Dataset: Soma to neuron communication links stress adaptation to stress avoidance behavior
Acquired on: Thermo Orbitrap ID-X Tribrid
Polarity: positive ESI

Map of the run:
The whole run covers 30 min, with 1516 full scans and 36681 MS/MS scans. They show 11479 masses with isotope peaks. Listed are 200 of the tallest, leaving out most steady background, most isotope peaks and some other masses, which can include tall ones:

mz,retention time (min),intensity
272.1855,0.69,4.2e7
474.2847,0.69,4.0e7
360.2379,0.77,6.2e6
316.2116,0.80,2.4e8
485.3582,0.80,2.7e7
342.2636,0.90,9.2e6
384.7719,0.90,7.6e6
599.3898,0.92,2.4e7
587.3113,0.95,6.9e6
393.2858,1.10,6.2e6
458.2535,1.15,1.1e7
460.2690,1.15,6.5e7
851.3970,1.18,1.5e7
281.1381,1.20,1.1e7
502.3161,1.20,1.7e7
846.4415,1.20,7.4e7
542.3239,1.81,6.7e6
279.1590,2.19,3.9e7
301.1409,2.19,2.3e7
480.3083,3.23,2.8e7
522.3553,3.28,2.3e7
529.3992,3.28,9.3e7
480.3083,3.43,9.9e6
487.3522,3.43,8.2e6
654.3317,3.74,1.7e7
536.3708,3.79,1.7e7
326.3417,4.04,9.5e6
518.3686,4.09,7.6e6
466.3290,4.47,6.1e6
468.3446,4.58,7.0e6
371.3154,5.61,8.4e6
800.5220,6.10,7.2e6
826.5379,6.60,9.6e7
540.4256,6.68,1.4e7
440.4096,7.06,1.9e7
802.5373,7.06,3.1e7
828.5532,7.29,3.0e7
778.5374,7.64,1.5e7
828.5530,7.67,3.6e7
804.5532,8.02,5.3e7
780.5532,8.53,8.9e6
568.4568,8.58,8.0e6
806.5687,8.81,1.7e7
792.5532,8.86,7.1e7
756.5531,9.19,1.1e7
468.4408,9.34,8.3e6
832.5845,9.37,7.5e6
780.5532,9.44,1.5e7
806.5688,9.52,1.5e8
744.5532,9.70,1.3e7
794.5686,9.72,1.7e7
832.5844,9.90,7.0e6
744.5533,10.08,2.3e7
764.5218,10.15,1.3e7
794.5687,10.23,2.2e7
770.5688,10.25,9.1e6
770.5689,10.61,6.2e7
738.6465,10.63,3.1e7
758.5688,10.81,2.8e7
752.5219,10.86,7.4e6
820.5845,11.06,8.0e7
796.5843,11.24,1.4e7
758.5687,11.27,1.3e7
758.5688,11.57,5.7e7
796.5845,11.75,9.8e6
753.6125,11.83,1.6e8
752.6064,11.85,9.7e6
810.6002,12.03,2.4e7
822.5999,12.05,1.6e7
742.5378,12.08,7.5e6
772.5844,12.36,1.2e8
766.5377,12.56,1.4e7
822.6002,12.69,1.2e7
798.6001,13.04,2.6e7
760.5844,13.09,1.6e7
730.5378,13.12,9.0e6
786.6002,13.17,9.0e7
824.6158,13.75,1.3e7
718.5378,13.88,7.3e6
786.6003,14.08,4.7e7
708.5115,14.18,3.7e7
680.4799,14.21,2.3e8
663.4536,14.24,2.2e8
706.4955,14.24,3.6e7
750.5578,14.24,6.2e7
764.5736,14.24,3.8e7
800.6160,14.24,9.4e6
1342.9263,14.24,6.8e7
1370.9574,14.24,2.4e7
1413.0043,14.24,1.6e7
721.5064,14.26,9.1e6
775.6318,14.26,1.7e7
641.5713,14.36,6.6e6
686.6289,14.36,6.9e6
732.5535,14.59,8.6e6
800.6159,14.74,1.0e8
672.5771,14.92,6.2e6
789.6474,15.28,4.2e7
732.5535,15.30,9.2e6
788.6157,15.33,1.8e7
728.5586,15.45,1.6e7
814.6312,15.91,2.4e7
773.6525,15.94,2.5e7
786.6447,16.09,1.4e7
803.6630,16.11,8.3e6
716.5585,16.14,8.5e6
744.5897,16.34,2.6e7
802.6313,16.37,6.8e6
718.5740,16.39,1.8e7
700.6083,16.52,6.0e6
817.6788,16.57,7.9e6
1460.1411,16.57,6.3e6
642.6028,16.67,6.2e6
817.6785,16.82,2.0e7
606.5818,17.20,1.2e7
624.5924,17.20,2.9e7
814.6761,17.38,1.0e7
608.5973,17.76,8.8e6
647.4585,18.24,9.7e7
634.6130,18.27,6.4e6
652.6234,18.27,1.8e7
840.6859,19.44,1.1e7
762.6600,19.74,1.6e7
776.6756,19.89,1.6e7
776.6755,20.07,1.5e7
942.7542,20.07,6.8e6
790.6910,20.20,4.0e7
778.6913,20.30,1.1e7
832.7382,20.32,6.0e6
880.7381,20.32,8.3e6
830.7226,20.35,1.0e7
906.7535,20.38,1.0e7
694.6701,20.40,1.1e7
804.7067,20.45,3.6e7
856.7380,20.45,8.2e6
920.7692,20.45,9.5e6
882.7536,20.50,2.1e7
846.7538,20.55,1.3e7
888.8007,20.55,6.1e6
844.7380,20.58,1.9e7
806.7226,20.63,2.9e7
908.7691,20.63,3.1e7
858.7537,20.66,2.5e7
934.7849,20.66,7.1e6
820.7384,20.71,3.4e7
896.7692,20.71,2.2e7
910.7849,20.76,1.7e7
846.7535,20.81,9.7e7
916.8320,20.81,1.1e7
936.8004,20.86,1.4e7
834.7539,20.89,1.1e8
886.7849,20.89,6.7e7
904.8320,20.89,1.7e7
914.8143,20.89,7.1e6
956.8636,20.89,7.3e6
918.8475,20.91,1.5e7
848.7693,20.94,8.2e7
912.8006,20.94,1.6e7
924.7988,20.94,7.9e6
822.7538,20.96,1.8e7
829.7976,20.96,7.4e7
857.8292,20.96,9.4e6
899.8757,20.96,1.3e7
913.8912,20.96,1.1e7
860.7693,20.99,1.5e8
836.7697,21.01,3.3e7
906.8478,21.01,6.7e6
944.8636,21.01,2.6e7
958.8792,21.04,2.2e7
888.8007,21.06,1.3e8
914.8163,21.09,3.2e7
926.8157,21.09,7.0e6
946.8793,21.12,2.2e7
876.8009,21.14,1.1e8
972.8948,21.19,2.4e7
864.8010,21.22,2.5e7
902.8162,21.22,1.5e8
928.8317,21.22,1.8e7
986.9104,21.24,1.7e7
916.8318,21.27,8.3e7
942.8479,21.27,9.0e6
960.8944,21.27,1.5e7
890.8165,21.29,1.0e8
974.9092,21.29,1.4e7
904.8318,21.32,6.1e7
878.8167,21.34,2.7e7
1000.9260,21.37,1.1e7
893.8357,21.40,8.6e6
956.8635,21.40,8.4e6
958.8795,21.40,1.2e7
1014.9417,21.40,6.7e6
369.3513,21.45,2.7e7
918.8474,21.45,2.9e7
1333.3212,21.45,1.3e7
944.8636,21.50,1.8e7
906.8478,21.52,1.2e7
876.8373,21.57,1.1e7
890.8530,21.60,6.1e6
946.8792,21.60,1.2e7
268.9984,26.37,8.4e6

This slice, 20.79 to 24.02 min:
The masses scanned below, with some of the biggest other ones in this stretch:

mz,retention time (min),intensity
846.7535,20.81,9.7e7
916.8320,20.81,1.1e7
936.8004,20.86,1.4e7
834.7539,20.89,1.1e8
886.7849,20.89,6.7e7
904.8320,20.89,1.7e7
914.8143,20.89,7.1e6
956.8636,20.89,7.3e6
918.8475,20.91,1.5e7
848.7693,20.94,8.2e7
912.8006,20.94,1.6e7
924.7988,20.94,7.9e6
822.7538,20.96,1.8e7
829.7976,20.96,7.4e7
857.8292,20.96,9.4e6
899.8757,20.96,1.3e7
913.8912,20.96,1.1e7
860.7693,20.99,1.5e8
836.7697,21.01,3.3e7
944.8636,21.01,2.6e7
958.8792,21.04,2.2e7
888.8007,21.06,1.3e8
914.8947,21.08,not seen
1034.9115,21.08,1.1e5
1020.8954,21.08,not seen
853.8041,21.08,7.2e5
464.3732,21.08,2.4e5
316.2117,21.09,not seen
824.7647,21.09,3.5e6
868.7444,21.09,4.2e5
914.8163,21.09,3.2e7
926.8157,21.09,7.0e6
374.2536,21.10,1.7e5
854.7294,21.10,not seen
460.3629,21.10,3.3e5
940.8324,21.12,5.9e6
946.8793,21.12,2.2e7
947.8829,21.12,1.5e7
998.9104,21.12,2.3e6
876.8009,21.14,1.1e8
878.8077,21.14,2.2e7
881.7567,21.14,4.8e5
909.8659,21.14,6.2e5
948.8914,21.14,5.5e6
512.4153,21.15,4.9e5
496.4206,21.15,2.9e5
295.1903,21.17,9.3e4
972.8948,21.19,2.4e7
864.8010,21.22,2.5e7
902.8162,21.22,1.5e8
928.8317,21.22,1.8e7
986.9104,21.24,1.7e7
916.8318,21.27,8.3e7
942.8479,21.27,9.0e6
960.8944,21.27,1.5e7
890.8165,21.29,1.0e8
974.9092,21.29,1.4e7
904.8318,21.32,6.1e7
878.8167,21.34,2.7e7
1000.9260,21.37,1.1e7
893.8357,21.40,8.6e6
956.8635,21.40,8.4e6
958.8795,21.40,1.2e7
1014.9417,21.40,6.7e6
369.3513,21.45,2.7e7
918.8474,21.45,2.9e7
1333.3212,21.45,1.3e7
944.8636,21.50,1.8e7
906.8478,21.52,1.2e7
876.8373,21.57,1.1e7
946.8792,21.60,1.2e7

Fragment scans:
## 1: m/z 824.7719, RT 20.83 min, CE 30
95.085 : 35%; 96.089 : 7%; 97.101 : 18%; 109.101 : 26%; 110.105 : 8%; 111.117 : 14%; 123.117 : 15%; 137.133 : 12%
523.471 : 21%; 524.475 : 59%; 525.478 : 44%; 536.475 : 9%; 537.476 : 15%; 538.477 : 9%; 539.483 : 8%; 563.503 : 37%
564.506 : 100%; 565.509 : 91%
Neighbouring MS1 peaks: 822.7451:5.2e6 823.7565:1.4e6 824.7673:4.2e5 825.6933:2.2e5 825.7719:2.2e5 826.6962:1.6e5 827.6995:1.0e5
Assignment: Fragments with one fitting formula: 123.117 C9H15+, 111.117 C8H15+, 109.101 C8H13+, 97.101 C7H13+, 95.085 C7H11+.

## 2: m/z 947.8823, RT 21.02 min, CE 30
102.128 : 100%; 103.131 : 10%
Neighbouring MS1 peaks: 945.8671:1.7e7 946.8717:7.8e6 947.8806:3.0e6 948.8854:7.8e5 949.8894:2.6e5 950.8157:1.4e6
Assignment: Composition C60H116NO6+; not identified further. What was isolated is the M+1 isotope of that ion.

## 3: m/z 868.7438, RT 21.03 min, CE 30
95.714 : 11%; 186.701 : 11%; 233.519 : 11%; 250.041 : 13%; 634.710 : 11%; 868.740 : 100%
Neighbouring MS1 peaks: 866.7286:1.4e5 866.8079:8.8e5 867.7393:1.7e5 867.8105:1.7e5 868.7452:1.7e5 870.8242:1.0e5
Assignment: Tentative composition C54H100NaO6+. What was isolated is the M+1 isotope of that ion.

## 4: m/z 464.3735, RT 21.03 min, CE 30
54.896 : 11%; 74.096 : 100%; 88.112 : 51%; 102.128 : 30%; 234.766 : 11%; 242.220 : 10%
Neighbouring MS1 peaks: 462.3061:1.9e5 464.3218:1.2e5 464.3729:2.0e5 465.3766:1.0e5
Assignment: Composition C28H50NO4+; not identified further.
Assigned peaks: 74.096 C4H12N+; 88.112 C5H14N+; 102.128 C6H16N+

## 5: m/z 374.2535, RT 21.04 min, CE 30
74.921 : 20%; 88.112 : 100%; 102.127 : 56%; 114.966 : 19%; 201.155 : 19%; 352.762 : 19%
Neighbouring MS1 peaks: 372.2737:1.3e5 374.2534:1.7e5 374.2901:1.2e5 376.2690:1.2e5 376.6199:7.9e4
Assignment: Tentative composition C19H36NO6+. This scan alone may not settle the call.
Assigned peaks: 88.112 C5H14N+; 102.127 C6H16N+

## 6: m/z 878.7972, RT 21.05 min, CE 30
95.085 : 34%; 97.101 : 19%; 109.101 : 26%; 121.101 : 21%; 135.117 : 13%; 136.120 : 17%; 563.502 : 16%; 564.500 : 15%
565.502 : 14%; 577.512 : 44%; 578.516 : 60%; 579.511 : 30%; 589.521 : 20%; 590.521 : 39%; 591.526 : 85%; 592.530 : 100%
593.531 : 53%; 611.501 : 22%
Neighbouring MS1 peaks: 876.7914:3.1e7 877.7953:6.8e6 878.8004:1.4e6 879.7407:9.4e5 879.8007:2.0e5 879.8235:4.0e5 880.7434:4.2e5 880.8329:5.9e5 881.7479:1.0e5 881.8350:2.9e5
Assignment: Fragments with one fitting formula: 135.117 C10H15+, 121.101 C9H13+, 109.101 C8H13+, 97.101 C7H13+, 95.085 C7H11+.

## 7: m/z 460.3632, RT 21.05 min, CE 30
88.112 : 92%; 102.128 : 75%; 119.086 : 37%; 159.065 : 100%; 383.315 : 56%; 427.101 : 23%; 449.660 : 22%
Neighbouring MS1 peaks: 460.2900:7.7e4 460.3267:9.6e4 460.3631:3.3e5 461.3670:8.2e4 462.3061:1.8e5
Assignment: Composition C25H50NO6+; not identified further.
Assigned peaks: 119.086 C9H11+; 159.065 C7H11O4+; 383.315 C23H43O4+ (C2H7NO2 lost)

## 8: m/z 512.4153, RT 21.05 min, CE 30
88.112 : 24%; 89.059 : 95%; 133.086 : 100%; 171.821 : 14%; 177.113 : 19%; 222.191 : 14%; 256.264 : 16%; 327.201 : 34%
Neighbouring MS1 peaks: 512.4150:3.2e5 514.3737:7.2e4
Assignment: Composition C26H58NO8+; not identified further.
Assigned peaks: 89.059 C4H9O2+; 133.086 C6H13O3+; 177.113 C8H17O4+; 256.264 C16H34NO+; 327.201 C14H31O8+

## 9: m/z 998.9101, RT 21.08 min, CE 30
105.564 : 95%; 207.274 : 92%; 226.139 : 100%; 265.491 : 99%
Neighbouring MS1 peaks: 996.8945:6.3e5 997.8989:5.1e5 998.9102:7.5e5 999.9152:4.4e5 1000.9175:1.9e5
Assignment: Tentative composition C64H120NO6+. This scan alone may not settle the call. Some main peaks are unassigned, so the spectrum may be mixed.

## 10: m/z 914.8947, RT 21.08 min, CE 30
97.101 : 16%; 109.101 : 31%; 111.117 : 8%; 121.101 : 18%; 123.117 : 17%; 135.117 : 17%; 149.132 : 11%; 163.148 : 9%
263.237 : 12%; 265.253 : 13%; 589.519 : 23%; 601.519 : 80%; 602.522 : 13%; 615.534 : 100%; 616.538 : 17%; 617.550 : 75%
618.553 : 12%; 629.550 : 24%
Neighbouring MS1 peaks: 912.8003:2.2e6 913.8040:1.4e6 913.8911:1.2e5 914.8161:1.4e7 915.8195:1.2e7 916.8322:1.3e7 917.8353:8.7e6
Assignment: Fragments with one fitting formula: 163.148 C12H19+, 149.132 C11H17+, 135.117 C10H15+, 123.117 C9H15+, 121.101 C9H13+, 111.117 C8H15+, 109.101 C8H13+, 97.101 C7H13+.

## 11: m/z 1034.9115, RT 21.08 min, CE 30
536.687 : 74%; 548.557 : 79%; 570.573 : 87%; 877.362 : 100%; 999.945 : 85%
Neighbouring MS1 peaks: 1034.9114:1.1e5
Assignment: Tentative composition C67H120NO6+. This scan alone may not settle the call. Some main peaks are unassigned, so the spectrum may be mixed.

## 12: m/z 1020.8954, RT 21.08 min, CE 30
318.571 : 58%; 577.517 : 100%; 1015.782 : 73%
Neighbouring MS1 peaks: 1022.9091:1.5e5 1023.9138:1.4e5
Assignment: Tentative composition C66H118NO6+. This scan alone may not settle the call. Some main peaks are unassigned, so the spectrum may be mixed.

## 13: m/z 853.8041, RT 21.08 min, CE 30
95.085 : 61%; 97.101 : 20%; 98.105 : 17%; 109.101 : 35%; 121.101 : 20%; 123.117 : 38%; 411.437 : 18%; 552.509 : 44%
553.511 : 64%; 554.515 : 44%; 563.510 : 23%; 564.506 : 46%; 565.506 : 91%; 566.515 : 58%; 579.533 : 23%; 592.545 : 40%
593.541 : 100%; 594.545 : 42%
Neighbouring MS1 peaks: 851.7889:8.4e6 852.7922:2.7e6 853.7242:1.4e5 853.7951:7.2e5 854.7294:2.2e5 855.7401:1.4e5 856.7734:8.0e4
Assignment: Fragments with one fitting formula: 121.101 C9H13+, 109.101 C8H13+, 97.101 C7H13+, 95.085 C7H11+.

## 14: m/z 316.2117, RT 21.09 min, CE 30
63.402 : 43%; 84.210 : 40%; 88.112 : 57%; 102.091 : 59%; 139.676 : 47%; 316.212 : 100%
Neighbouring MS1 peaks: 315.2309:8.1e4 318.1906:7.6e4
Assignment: Tentative composition C16H30NO5+. This scan alone may not settle the call.

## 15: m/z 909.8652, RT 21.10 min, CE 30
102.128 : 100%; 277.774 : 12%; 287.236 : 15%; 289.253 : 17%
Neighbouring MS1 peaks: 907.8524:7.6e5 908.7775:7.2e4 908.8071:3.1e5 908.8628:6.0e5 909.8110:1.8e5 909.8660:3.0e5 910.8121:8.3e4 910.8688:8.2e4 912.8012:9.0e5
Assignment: Composition C57H114NO6+; not identified further. What was isolated is the M+1 isotope of that ion.

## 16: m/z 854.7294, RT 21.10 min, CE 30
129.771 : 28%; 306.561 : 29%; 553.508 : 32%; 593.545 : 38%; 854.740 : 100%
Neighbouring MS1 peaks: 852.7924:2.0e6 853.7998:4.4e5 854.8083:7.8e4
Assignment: Tentative composition C53H98NaO6+. What was isolated is the M+1 isotope of that ion.

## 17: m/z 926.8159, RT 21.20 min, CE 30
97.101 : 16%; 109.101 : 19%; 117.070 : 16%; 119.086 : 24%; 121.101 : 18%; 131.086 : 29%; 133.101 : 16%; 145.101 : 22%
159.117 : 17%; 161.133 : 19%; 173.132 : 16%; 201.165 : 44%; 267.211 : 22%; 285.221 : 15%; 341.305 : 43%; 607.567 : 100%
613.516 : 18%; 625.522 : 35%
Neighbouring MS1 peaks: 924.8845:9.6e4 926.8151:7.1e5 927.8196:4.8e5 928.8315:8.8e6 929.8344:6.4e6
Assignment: Composition C59H108NO6+; not identified further. Likely class: Glycerolipids.
Assigned peaks: 97.101 C7H13+; 109.101 C8H13+; 117.070 C9H9+; 119.086 C9H11+; 121.101 C9H13+; 131.086 C10H11+; 133.101 C10H13+; 145.101 C11H13+; 159.117 C12H15+; 161.133 C12H17+; 173.132 C13H17+; 267.211 C20H27+; 285.221 C20H29O+; 341.305 C21H41O3+; 607.567 C42H73NO+•

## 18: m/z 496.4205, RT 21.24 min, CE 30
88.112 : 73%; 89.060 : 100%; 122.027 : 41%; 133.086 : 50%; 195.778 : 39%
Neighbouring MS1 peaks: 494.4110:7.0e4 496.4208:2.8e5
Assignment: Composition C26H58NO7+; not identified further. This scan alone may not settle the call.

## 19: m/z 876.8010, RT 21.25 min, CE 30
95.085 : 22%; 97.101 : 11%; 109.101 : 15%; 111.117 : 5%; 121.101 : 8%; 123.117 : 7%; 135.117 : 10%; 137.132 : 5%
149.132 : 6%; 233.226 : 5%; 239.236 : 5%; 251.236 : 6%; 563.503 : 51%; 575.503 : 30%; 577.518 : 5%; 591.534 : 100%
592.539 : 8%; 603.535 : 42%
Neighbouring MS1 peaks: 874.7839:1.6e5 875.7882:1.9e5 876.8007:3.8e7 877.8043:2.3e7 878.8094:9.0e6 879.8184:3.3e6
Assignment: Level 3: TG 52:2 | C55H102O6 | [M+NH4]+. Only the total of carbons and double bonds is known.
Assigned peaks: 95.085 C7H11+; 97.101 C7H13+; 109.101 C8H13+; 111.117 C8H15+; 121.101 C9H13+; 123.117 C9H15+; 135.117 C10H15+; 137.132 C10H17+; 149.132 C11H17+; 233.226 C17H29+; 239.236 C16H31O+; 251.236 C17H31O+; 563.503 C36H67O4+; 575.503 C37H67O4+; 577.518 C37H69O4+; 591.534 C38H71O4+; 603.535 C39H71O4+

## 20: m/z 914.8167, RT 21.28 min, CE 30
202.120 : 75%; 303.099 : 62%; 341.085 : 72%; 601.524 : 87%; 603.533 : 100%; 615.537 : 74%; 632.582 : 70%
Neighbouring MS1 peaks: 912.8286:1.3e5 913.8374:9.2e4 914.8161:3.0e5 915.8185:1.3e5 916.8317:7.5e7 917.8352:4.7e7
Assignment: Composition C58H108NO6+; not identified further.

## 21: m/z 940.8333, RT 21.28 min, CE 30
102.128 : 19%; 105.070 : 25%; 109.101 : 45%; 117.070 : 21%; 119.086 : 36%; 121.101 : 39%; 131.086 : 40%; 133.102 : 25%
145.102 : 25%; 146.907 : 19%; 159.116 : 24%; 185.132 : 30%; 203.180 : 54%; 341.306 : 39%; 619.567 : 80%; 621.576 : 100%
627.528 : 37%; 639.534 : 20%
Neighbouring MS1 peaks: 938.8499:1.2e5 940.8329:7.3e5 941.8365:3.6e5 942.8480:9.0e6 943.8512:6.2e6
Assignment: Composition C60H110NO6+; not identified further. Likely class: Glycerolipids.
Assigned peaks: 105.070 C8H9+; 109.101 C8H13+; 117.070 C9H9+; 119.086 C9H11+; 121.101 C9H13+; 131.086 C10H11+; 133.102 C10H13+; 159.116 C12H15+; 185.132 C14H17+; 203.180 C15H23+; 341.306 C24H39N+•; 619.567 C43H73NO+•; 639.534 C42H71O4+

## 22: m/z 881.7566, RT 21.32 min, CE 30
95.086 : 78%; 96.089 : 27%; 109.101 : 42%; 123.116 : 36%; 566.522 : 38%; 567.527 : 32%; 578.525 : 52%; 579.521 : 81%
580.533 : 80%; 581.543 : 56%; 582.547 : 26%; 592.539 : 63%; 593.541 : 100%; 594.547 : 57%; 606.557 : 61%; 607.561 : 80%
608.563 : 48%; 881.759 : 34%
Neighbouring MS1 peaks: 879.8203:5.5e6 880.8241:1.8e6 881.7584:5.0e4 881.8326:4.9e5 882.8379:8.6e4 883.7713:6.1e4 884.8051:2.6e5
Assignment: Comes out with scan 19, and the two masses fit one molecule, C55H102O6, as [M+NH4]+ there and [M+Na]+ here. That would make the ion C55H102NaO6+.

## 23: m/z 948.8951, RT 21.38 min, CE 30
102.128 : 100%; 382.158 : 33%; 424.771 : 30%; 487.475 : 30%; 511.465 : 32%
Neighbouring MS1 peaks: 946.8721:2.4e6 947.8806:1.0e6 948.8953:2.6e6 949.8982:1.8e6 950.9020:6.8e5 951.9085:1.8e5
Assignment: Composition C60H118NO6+; not identified further.
Assigned peaks: 487.475 C33H61NO+•

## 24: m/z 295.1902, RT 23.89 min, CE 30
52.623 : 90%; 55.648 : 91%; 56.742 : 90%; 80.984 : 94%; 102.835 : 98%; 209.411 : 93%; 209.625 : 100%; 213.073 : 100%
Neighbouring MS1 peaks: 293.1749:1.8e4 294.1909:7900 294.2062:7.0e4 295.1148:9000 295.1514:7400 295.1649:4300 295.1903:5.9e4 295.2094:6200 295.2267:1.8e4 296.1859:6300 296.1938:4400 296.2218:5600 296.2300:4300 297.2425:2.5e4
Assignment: Tentative composition C17H27O4+. This scan alone may not settle the call. Some main peaks are unassigned, so the spectrum may be mixed.

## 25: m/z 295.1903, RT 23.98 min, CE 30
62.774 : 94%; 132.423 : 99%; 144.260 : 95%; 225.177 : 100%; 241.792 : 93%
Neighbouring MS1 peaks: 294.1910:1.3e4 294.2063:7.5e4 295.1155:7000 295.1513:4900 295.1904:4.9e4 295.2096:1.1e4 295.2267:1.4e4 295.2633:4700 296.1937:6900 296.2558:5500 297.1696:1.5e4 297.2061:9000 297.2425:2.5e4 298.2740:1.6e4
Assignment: Tentative composition C17H27O4+. This scan alone may not settle the call. Some main peaks are unassigned, so the spectrum may be mixed.

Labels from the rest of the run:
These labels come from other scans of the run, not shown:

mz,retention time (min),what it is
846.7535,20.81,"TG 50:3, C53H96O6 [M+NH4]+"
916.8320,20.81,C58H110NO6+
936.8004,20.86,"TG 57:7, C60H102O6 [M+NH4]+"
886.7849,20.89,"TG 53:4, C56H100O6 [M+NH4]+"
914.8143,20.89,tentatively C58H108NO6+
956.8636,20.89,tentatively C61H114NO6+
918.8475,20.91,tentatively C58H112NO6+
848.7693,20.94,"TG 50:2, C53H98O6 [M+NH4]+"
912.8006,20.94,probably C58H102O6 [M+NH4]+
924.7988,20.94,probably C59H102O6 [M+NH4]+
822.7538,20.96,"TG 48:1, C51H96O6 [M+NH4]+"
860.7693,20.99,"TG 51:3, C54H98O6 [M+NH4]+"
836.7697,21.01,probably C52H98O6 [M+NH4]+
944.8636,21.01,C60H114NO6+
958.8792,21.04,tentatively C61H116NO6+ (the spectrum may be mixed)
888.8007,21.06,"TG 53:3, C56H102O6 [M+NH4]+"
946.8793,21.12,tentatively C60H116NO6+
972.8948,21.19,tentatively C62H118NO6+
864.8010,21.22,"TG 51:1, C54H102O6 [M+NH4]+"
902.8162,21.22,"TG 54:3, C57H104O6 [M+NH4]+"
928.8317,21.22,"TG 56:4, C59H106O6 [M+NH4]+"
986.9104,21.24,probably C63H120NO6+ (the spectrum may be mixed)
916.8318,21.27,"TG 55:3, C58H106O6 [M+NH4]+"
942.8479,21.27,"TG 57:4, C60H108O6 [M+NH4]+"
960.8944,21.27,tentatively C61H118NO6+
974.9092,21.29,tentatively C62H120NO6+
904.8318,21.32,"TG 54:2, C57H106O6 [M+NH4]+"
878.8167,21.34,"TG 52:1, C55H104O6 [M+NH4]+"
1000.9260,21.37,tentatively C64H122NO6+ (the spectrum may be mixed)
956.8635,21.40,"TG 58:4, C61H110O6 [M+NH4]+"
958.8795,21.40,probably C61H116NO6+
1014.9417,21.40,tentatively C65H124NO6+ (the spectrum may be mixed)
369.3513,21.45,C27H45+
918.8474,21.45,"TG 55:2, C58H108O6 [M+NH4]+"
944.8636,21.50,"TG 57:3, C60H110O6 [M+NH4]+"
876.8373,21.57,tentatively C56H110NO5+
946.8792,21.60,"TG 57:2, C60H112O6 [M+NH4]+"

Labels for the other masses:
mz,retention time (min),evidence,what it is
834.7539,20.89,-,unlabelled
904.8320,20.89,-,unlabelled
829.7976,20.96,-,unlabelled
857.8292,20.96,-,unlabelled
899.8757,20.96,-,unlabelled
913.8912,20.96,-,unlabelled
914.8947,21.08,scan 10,unlabelled
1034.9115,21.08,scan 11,tentatively C67H120NO6+ (the spectrum may be mixed)
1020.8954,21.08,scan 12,"tentatively C66H118NO6+ (the spectrum may be mixed) (not in the survey scan, so doubtful)"
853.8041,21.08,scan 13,unlabelled
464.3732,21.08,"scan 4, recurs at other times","C28H50NO4+ (perhaps background, or a peak's tail)"
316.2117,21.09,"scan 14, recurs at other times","tentatively C16H30NO5+ (not in the survey scan, so doubtful) (perhaps background, or a peak's tail)"
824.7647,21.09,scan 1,unlabelled
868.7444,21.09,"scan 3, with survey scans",probably an isotope peak of 867.7408
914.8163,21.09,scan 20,probably C58H108NO6+
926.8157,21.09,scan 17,C59H108NO6+
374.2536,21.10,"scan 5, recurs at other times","tentatively C19H36NO6+ (perhaps background, or a peak's tail)"
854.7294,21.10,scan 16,"perhaps an isotope peak of C53H98NaO6+ (not in the survey scan, so doubtful)"
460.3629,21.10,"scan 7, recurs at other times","C25H50NO6+ (perhaps background, or a peak's tail)"
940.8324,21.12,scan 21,C60H110NO6+
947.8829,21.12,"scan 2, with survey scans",probably an isotope peak of 946.8793
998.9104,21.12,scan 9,tentatively C64H120NO6+ (the spectrum may be mixed)
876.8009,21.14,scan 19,"TG 52:2, C55H102O6 [M+NH4]+"
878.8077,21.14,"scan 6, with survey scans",probably an isotope peak of 876.8009
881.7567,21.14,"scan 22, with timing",probably [M+Na]+ of the molecule that gives 876.8009 (TG 52:2)
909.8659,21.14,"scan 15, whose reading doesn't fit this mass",unlabelled
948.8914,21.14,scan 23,C60H118NO6+
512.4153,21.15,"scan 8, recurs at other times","C26H58NO8+ (perhaps background, or a peak's tail)"
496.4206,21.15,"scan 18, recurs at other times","probably C26H58NO7+ (perhaps background, or a peak's tail)"
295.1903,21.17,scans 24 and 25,tentatively C17H27O4+ (the spectrum may be mixed)
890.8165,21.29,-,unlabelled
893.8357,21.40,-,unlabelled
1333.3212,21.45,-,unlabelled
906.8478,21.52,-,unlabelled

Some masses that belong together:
- At 21.14 min, 2 masses probably come from one molecule, TG 52:2 (C55H102O6): 876.8009 [M+NH4]+ and 881.7567 [M+Na]+.